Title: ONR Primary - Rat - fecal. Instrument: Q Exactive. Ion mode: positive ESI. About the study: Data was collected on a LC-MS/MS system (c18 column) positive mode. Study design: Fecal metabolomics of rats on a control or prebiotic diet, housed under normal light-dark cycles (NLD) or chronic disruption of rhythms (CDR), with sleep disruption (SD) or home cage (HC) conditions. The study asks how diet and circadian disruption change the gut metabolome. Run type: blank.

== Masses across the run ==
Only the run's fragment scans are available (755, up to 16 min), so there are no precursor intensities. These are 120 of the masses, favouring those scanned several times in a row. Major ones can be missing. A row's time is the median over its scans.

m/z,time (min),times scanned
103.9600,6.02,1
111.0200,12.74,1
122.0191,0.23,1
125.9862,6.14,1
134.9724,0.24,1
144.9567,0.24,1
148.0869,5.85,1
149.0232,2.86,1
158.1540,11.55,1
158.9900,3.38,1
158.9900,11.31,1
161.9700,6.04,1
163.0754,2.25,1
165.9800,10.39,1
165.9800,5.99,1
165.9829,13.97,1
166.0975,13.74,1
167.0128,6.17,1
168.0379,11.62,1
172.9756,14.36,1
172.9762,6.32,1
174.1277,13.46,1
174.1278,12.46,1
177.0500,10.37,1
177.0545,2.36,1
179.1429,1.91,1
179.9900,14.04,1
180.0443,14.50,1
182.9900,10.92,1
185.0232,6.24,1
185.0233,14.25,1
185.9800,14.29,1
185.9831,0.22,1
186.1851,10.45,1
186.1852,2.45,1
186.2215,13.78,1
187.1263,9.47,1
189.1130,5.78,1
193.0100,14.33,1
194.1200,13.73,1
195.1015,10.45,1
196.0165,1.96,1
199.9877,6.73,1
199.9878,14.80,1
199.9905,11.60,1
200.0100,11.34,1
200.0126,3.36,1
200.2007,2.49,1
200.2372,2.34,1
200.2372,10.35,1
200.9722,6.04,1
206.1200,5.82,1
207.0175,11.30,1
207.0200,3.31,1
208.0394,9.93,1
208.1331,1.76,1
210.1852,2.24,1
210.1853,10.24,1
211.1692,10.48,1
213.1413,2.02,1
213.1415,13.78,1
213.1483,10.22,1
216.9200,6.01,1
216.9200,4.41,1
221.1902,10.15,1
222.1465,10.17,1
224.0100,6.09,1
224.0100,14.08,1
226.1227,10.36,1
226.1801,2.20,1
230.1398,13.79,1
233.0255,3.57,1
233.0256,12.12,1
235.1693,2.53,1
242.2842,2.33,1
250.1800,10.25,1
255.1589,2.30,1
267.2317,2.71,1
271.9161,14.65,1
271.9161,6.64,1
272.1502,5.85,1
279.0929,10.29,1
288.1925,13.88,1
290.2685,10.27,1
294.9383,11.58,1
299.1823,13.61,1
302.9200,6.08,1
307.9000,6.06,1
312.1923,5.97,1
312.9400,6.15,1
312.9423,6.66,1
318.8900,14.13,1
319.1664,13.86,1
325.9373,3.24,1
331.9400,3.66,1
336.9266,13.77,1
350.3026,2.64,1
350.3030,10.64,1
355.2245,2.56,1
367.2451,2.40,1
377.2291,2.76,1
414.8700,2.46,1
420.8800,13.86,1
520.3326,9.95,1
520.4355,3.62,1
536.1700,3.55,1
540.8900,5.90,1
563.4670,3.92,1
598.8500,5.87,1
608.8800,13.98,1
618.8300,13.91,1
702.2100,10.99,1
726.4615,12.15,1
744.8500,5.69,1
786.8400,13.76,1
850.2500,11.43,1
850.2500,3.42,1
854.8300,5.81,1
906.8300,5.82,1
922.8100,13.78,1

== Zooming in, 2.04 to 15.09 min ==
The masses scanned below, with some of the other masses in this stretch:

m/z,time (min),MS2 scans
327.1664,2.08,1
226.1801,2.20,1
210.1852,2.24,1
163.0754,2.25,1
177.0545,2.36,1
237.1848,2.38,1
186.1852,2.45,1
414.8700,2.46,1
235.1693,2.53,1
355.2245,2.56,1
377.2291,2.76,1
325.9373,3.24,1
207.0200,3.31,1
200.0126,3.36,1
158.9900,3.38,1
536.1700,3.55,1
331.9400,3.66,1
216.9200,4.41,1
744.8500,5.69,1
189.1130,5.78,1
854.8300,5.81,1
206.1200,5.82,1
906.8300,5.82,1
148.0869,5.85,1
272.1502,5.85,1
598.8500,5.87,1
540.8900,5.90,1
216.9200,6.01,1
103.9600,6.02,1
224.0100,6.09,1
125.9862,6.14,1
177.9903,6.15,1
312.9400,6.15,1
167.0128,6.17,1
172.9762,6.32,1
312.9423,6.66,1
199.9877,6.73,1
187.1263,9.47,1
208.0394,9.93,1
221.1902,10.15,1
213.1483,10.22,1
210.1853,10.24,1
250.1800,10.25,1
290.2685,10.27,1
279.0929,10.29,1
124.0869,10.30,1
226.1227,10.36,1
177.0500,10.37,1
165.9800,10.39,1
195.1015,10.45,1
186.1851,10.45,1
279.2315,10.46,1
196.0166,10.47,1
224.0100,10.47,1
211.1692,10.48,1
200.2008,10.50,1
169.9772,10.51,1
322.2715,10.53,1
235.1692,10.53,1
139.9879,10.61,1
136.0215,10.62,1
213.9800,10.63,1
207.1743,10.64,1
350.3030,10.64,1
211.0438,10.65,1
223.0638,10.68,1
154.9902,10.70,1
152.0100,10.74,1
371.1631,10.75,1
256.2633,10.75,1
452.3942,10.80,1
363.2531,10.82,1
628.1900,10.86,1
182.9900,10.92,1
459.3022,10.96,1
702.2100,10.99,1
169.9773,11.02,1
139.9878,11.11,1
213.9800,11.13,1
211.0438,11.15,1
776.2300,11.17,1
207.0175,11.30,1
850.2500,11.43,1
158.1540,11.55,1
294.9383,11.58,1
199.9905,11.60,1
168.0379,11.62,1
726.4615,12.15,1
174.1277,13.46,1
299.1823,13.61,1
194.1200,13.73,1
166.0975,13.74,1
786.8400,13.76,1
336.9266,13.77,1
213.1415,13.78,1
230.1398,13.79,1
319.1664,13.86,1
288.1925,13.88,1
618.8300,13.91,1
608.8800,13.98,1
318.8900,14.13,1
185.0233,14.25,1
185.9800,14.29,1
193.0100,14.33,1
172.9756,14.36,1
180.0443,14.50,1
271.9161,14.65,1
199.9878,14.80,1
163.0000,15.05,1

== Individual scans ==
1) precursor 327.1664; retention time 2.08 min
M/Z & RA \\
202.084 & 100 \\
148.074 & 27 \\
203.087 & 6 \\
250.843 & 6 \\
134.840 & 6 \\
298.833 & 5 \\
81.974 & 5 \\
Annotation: Tentative composition C17H24N2NaO3+. Confidence 0.69.

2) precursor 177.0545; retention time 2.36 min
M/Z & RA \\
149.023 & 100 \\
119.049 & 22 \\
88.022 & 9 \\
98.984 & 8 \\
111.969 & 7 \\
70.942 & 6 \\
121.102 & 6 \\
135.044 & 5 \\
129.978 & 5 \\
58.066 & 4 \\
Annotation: The ion is C10H9O3+. This scan alone may not settle the call. Confidence 0.97.
Chance of each structure for C10H10O4 [M+H-H2O]+: Monoethyl phthalate, CCOC(=O)c1ccccc1C(=O)O 40%; none of these 60%

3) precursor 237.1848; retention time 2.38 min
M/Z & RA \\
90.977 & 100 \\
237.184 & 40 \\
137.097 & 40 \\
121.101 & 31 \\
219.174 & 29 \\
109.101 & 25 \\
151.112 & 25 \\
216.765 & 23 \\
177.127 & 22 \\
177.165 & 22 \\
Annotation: The ion is C15H25O2+. Confidence 1.00.
Chance of each structure for C15H24O2 [M+H]+: Cyperolone, C=C(C)C1CCC2(C)CCC(O)C2(C(C)=O)C1 9%; CC1(O)CCCC2(C)CC(=O)C3C(C12)C3(C)C 5%; CC(=CCCC1(C)C2CC(=O)C(C)C1C2)CO 4%; none of these 82%

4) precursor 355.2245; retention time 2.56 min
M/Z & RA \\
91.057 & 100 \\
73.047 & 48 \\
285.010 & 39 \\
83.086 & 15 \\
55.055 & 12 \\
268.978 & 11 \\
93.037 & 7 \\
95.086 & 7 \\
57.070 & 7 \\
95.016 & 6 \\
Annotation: Tentative composition C16H36O6P+. The call may need more than this one scan. Some main peaks are unassigned, so the spectrum may be mixed.

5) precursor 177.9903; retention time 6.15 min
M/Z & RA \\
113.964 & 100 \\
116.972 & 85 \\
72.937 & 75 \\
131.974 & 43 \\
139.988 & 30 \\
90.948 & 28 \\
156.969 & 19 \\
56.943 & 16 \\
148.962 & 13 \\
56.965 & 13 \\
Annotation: Reads as inorganic or metal-containing ion. Confidence 0.65.

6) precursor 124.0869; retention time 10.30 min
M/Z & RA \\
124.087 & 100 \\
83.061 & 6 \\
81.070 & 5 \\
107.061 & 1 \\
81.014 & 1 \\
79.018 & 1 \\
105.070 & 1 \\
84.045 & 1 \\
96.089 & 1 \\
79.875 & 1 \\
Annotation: The ion is C6H10N3+.

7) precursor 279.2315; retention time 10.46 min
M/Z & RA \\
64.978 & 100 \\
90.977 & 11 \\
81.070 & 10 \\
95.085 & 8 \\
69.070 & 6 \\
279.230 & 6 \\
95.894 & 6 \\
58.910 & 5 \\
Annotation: The ion is C18H31O2+. This scan alone may not settle the call. Some main peaks are unassigned, so the spectrum may be mixed.

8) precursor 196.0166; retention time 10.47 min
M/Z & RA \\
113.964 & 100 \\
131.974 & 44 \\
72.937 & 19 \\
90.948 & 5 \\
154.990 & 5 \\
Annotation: Reads as inorganic or metal-containing ion. Confidence 0.80.

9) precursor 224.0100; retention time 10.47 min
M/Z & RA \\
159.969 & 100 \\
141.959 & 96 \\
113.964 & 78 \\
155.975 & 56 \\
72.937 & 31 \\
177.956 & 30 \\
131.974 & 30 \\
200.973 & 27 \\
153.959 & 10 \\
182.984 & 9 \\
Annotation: Reads as inorganic or metal-containing ion. Confidence 0.80.

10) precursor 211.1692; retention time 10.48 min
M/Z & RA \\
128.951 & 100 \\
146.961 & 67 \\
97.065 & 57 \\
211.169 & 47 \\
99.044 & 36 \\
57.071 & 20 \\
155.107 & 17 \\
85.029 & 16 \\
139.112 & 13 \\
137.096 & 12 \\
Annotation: Ion C13H23O2+, likely [M+H]+ of C13H22O2; structure open. Confidence 0.94.

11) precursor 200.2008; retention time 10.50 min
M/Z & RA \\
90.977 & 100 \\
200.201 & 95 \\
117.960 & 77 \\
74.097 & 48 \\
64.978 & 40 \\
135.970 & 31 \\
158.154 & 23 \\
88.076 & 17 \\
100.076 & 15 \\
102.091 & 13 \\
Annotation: Ion C12H26NO+, likely [M+H]+ of C12H25NO; structure open. Some main peaks are unassigned, so the spectrum may be mixed.

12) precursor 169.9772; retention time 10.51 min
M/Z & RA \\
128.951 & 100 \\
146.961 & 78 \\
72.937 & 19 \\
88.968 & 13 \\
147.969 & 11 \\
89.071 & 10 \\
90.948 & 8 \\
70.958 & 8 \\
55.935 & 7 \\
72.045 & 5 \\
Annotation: Reads as inorganic or metal-containing ion. Confidence 0.80.

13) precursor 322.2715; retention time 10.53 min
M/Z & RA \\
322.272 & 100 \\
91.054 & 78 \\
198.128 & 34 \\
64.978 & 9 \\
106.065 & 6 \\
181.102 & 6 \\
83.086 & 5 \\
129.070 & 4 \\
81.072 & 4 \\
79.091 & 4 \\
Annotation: No confident match or formula.

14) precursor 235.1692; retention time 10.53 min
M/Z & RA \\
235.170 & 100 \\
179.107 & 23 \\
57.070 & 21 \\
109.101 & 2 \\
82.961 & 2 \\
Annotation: [M+H]+ of C15H22O2; a weak lead is 3,5-Ditert-butyl-4-hydroxybenzaldehyde, CC(C)(C)c1cc(C=O)cc(C(C)(C)C)c1O or something close to it. Confidence 0.53.
Chance of each structure for C15H22O2 [M+H]+: 3,5-Ditert-butyl-4-hydroxybenzaldehyde, CC(C)(C)c1cc(C=O)cc(C(C)(C)C)c1O 49%; 3,5-Di-tert-butylsalicylaldehyde, CC(C)(C)c1cc(C=O)c(O)c(C(C)(C)C)c1 7%; 2-methylpropyl 4-tert-butylbenzoate, CC(C)COC(=O)c1ccc(C(C)(C)C)cc1 3%; none of these 41%

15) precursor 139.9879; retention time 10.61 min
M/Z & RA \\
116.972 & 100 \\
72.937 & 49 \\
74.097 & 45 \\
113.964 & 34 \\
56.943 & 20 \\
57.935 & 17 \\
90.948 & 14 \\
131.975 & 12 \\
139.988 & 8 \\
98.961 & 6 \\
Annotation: Reads as inorganic or metal-containing ion. Confidence 0.80.

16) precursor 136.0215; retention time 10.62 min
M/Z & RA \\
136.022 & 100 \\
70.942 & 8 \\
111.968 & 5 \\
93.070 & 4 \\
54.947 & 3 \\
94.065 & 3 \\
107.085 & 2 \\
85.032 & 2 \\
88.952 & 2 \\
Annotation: Unassigned.

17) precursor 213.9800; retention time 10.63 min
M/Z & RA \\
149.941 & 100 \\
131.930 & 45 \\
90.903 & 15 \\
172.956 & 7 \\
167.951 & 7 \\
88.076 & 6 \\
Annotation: Reads as inorganic or metal-containing ion. Confidence 0.80.

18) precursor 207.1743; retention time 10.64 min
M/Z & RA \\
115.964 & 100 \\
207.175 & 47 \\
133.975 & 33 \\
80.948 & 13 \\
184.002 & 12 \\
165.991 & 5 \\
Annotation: Tentative composition C14H23O+. The call may need more than this one scan. Some main peaks are unassigned, so the spectrum may be mixed.

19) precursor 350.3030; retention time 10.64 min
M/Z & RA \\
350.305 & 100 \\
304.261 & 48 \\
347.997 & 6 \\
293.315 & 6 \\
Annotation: Tentative composition C20H41NNaO2+. Confidence 0.76.
Chance of each structure for C20H41NO2 [M+Na]+: N,N-Dimethylsphingosine, CCCCCCCCCCCCCC=CC(O)C(CO)N(C)C 10%; NAE 18:0, CCCCCCCCCCCCCCCCCC(=O)NCCO 3%; none of these 87%

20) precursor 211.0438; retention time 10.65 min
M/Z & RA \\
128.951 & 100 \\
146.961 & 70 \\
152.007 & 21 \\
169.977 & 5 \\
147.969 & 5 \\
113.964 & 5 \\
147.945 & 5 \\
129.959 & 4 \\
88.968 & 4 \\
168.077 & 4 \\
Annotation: Reads as inorganic or metal-containing ion. Confidence 0.80.

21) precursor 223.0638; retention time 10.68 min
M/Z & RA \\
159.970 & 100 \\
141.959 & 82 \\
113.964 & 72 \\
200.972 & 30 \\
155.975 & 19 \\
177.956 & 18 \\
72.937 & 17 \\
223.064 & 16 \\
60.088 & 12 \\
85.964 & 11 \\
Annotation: Reads as inorganic or metal-containing ion. Confidence 0.80.

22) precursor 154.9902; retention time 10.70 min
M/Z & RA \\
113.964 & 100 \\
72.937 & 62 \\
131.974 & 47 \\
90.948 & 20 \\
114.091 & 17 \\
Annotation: Reads as inorganic or metal-containing ion. Confidence 0.80.

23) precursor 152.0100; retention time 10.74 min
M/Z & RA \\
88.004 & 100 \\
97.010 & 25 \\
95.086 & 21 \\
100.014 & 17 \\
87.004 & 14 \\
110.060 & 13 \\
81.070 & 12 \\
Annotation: Unknown.

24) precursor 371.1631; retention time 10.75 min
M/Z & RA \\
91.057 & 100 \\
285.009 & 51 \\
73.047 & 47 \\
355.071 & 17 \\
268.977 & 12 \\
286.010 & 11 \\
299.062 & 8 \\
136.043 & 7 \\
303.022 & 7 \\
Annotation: Reads as siloxane background ion. Confidence 0.95.

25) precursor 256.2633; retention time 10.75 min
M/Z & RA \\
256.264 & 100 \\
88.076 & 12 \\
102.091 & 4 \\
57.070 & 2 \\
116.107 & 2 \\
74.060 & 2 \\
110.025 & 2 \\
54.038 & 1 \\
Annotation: Likely Palmitamide, CCCCCCCCCCCCCCCC(N)=O or a close isomer (C16H33NO, [M+H]+). Confidence 0.83. Class: Fatty Acyls.

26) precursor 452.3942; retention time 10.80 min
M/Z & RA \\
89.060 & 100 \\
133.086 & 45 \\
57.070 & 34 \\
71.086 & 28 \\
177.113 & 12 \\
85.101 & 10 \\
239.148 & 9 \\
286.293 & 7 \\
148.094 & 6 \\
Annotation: [M+NH4]+ of C24H50O6; a weak lead is CCCCCCCCCCCCCCOCCOCCOCCOCCOCCO or something close to it. Confidence 0.52. Class: Organooxygen compounds.
Chance of each structure for C24H50O6 [M+NH4]+: CCCCCCCCCCCCCCOCCOCCOCCOCCOCCO 35%; none of these 65%

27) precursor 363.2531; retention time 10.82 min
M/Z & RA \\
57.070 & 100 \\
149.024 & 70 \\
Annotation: [M+H]+ of C22H34O4; a weak lead is Diheptyl phthalate, CCCCCCCOC(=O)c1ccccc1C(=O)OCCCCCCC or something close to it. Confidence 0.63. Class: Benzene and substituted derivatives.

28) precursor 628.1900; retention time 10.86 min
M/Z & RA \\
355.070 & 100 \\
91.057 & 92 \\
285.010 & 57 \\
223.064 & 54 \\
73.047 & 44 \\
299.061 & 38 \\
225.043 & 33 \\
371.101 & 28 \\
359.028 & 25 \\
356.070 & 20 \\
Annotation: Reads as siloxane background ion. Confidence 0.95.

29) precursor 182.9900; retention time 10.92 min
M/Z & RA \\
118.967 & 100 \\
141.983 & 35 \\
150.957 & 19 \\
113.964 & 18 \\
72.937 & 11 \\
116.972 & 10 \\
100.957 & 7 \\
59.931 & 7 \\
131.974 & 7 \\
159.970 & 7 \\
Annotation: Reads as inorganic or metal-containing ion. Confidence 0.80.

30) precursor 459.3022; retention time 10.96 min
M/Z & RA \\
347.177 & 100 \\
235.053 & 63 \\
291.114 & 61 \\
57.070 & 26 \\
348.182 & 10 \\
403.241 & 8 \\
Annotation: Ion C28H44O3P+, likely [M+H]+ of C28H43O3P; structure open. Confidence 0.90. Class: Benzene and substituted derivatives.
Chance of each structure for C28H43O3P [M+H]+: bis(2,4-ditert-butylphenyl) hydrogen phosphite, CC(C)(C)c1ccc(OP(O)Oc2ccc(C(C)(C)C)cc2C(C)(C)C)c(C(C)(C)C)c1 31%; bis(3,5-ditert-butylphenyl) hydrogen phosphite, CC(C)(C)c1cc(OP(O)Oc2cc(C(C)(C)C)cc(C(C)(C)C)c2)cc(C(C)(C)C)c1 3%; bis(3,4-ditert-butylphenyl) hydrogen phosphite, CC(C)(C)c1ccc(OP(O)Oc2ccc(C(C)(C)C)c(C(C)(C)C)c2)cc1C(C)(C)C 3%; none of these 63%

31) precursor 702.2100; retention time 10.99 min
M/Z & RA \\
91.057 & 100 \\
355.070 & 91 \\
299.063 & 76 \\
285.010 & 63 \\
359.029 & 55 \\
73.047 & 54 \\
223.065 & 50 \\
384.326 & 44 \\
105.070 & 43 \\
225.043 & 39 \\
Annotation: Reads as siloxane background ion. Confidence 0.95.

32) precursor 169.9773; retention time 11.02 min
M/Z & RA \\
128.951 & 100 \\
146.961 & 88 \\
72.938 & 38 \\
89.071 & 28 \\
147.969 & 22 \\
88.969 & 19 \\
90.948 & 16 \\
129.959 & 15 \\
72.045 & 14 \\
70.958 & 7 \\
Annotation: Reads as inorganic or metal-containing ion. Confidence 0.80.

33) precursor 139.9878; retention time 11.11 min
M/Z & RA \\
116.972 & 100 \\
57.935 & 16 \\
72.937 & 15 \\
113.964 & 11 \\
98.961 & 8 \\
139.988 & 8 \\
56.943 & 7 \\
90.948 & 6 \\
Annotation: Reads as inorganic or metal-containing ion. Confidence 0.80.

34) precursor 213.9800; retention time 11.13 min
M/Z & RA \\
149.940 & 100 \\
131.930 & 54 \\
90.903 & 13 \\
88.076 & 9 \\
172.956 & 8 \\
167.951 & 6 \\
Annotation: Reads as inorganic or metal-containing ion. Confidence 0.80.

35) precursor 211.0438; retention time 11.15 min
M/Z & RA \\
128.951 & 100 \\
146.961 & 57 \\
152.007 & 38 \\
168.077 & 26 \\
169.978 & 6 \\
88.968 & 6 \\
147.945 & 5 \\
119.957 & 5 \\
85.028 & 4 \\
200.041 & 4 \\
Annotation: Reads as inorganic or metal-containing ion. Confidence 0.80.

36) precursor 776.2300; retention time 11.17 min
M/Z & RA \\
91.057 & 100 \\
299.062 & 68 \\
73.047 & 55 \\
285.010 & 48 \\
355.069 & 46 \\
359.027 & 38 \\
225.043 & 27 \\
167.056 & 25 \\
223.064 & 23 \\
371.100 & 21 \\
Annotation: Reads as siloxane background ion. Confidence 0.95.

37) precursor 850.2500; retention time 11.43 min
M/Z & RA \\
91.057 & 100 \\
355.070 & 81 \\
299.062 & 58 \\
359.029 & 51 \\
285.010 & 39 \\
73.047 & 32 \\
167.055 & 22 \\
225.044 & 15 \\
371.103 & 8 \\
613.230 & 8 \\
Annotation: Reads as siloxane background ion. Confidence 0.95.

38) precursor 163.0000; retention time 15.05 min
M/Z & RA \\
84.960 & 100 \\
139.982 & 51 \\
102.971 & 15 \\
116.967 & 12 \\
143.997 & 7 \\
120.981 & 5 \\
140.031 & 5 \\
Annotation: Reads as inorganic or metal-containing ion. Confidence 0.80.

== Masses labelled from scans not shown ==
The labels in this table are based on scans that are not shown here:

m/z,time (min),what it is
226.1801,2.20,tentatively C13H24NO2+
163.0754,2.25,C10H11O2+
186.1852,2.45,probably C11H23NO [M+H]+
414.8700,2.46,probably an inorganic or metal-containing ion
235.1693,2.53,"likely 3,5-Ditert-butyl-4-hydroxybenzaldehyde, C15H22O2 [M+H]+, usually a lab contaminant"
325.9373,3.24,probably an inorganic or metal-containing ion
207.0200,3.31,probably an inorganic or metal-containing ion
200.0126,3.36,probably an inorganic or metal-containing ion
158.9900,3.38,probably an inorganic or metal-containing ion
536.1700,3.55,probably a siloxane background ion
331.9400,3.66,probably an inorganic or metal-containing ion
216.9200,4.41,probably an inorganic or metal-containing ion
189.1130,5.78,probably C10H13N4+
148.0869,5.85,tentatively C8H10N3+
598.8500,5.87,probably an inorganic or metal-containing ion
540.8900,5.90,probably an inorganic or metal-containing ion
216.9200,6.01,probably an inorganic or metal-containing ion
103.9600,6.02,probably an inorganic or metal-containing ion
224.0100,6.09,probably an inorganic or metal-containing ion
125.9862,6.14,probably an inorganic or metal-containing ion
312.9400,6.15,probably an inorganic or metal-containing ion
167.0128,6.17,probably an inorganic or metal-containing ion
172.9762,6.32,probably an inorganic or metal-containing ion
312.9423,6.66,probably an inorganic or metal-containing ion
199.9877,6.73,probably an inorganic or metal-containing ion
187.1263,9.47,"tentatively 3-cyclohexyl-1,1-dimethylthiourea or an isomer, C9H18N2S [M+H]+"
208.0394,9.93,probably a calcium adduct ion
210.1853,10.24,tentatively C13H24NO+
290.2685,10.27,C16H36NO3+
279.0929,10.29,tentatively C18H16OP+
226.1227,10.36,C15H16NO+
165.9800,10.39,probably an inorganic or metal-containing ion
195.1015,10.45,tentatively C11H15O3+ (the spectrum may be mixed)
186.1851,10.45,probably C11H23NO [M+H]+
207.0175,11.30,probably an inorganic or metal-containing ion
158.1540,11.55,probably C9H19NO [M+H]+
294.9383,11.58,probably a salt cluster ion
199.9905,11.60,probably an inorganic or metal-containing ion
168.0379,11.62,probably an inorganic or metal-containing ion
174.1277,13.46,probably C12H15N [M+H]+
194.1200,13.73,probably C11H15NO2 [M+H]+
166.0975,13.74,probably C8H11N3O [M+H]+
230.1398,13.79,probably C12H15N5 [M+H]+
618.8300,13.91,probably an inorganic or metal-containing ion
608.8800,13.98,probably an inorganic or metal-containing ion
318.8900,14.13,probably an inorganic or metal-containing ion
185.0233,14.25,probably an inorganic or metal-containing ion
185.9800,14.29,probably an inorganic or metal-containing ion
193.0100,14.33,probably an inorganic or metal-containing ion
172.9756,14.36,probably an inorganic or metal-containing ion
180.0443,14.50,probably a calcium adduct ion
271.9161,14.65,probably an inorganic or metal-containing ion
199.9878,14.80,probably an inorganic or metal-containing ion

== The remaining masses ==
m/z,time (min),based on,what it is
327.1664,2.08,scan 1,tentatively C17H24N2NaO3+
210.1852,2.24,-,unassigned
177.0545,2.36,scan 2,probably C10H9O3+
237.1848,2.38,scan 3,C15H25O2+
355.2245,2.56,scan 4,tentatively C16H36O6P+ (the spectrum may be mixed)
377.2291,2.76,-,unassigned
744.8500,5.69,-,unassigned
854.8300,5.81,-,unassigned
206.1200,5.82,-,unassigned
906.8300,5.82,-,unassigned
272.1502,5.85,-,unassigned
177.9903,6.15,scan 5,probably an inorganic or metal-containing ion
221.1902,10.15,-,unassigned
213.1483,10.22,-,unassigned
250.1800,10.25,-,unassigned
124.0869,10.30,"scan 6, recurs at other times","probably C6H10N3+ (perhaps background, or a peak's tail)"
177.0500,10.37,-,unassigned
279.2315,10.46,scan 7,probably C18H31O2+ (the spectrum may be mixed)
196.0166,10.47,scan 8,probably an inorganic or metal-containing ion
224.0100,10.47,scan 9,probably an inorganic or metal-containing ion
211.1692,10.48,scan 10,probably C13H22O2 [M+H]+
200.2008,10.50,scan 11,probably C12H25NO [M+H]+ (the spectrum may be mixed)
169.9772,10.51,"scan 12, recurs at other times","probably an inorganic or metal-containing ion (perhaps background, or a peak's tail)"
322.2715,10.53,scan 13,unassigned
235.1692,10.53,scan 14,"tentatively 3,5-Ditert-butyl-4-hydroxybenzaldehyde or an isomer, C15H22O2 [M+H]+, usually a lab contaminant"
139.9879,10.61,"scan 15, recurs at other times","probably an inorganic or metal-containing ion (perhaps background, or a peak's tail)"
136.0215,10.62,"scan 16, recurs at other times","unassigned (perhaps background, or a peak's tail)"
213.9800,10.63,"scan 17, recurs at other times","probably an inorganic or metal-containing ion (perhaps background, or a peak's tail)"
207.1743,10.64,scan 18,tentatively C14H23O+ (the spectrum may be mixed)
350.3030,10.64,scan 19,tentatively C20H41NNaO2+
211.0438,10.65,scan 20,probably an inorganic or metal-containing ion
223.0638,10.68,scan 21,probably an inorganic or metal-containing ion
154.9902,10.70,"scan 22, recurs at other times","probably an inorganic or metal-containing ion (perhaps background, or a peak's tail)"
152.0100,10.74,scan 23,unassigned
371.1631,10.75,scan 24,probably a siloxane background ion
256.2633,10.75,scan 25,"likely Palmitamide or an isomer, C16H33NO [M+H]+, usually a lab contaminant"
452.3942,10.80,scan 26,"tentatively CCCCCCCCCCCCCCOCCOCCOCCOCCOCCO or an isomer, C24H50O6 [M+NH4]+, usually a lab contaminant"
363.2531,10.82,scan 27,"tentatively Diheptyl phthalate or an isomer, C22H34O4 [M+H]+, usually a lab contaminant"
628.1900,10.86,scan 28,probably a siloxane background ion
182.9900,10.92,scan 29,probably an inorganic or metal-containing ion
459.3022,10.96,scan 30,probably C28H43O3P [M+H]+
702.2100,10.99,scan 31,probably a siloxane background ion
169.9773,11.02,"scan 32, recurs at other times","probably an inorganic or metal-containing ion (perhaps background, or a peak's tail)"
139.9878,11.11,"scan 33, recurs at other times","probably an inorganic or metal-containing ion (perhaps background, or a peak's tail)"
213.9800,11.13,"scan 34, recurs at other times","probably an inorganic or metal-containing ion (perhaps background, or a peak's tail)"
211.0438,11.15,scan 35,probably an inorganic or metal-containing ion
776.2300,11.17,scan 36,probably a siloxane background ion
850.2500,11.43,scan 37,probably a siloxane background ion
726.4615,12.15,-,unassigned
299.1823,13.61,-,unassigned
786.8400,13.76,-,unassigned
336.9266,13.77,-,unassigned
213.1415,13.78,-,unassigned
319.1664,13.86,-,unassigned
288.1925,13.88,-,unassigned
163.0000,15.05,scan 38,probably an inorganic or metal-containing ion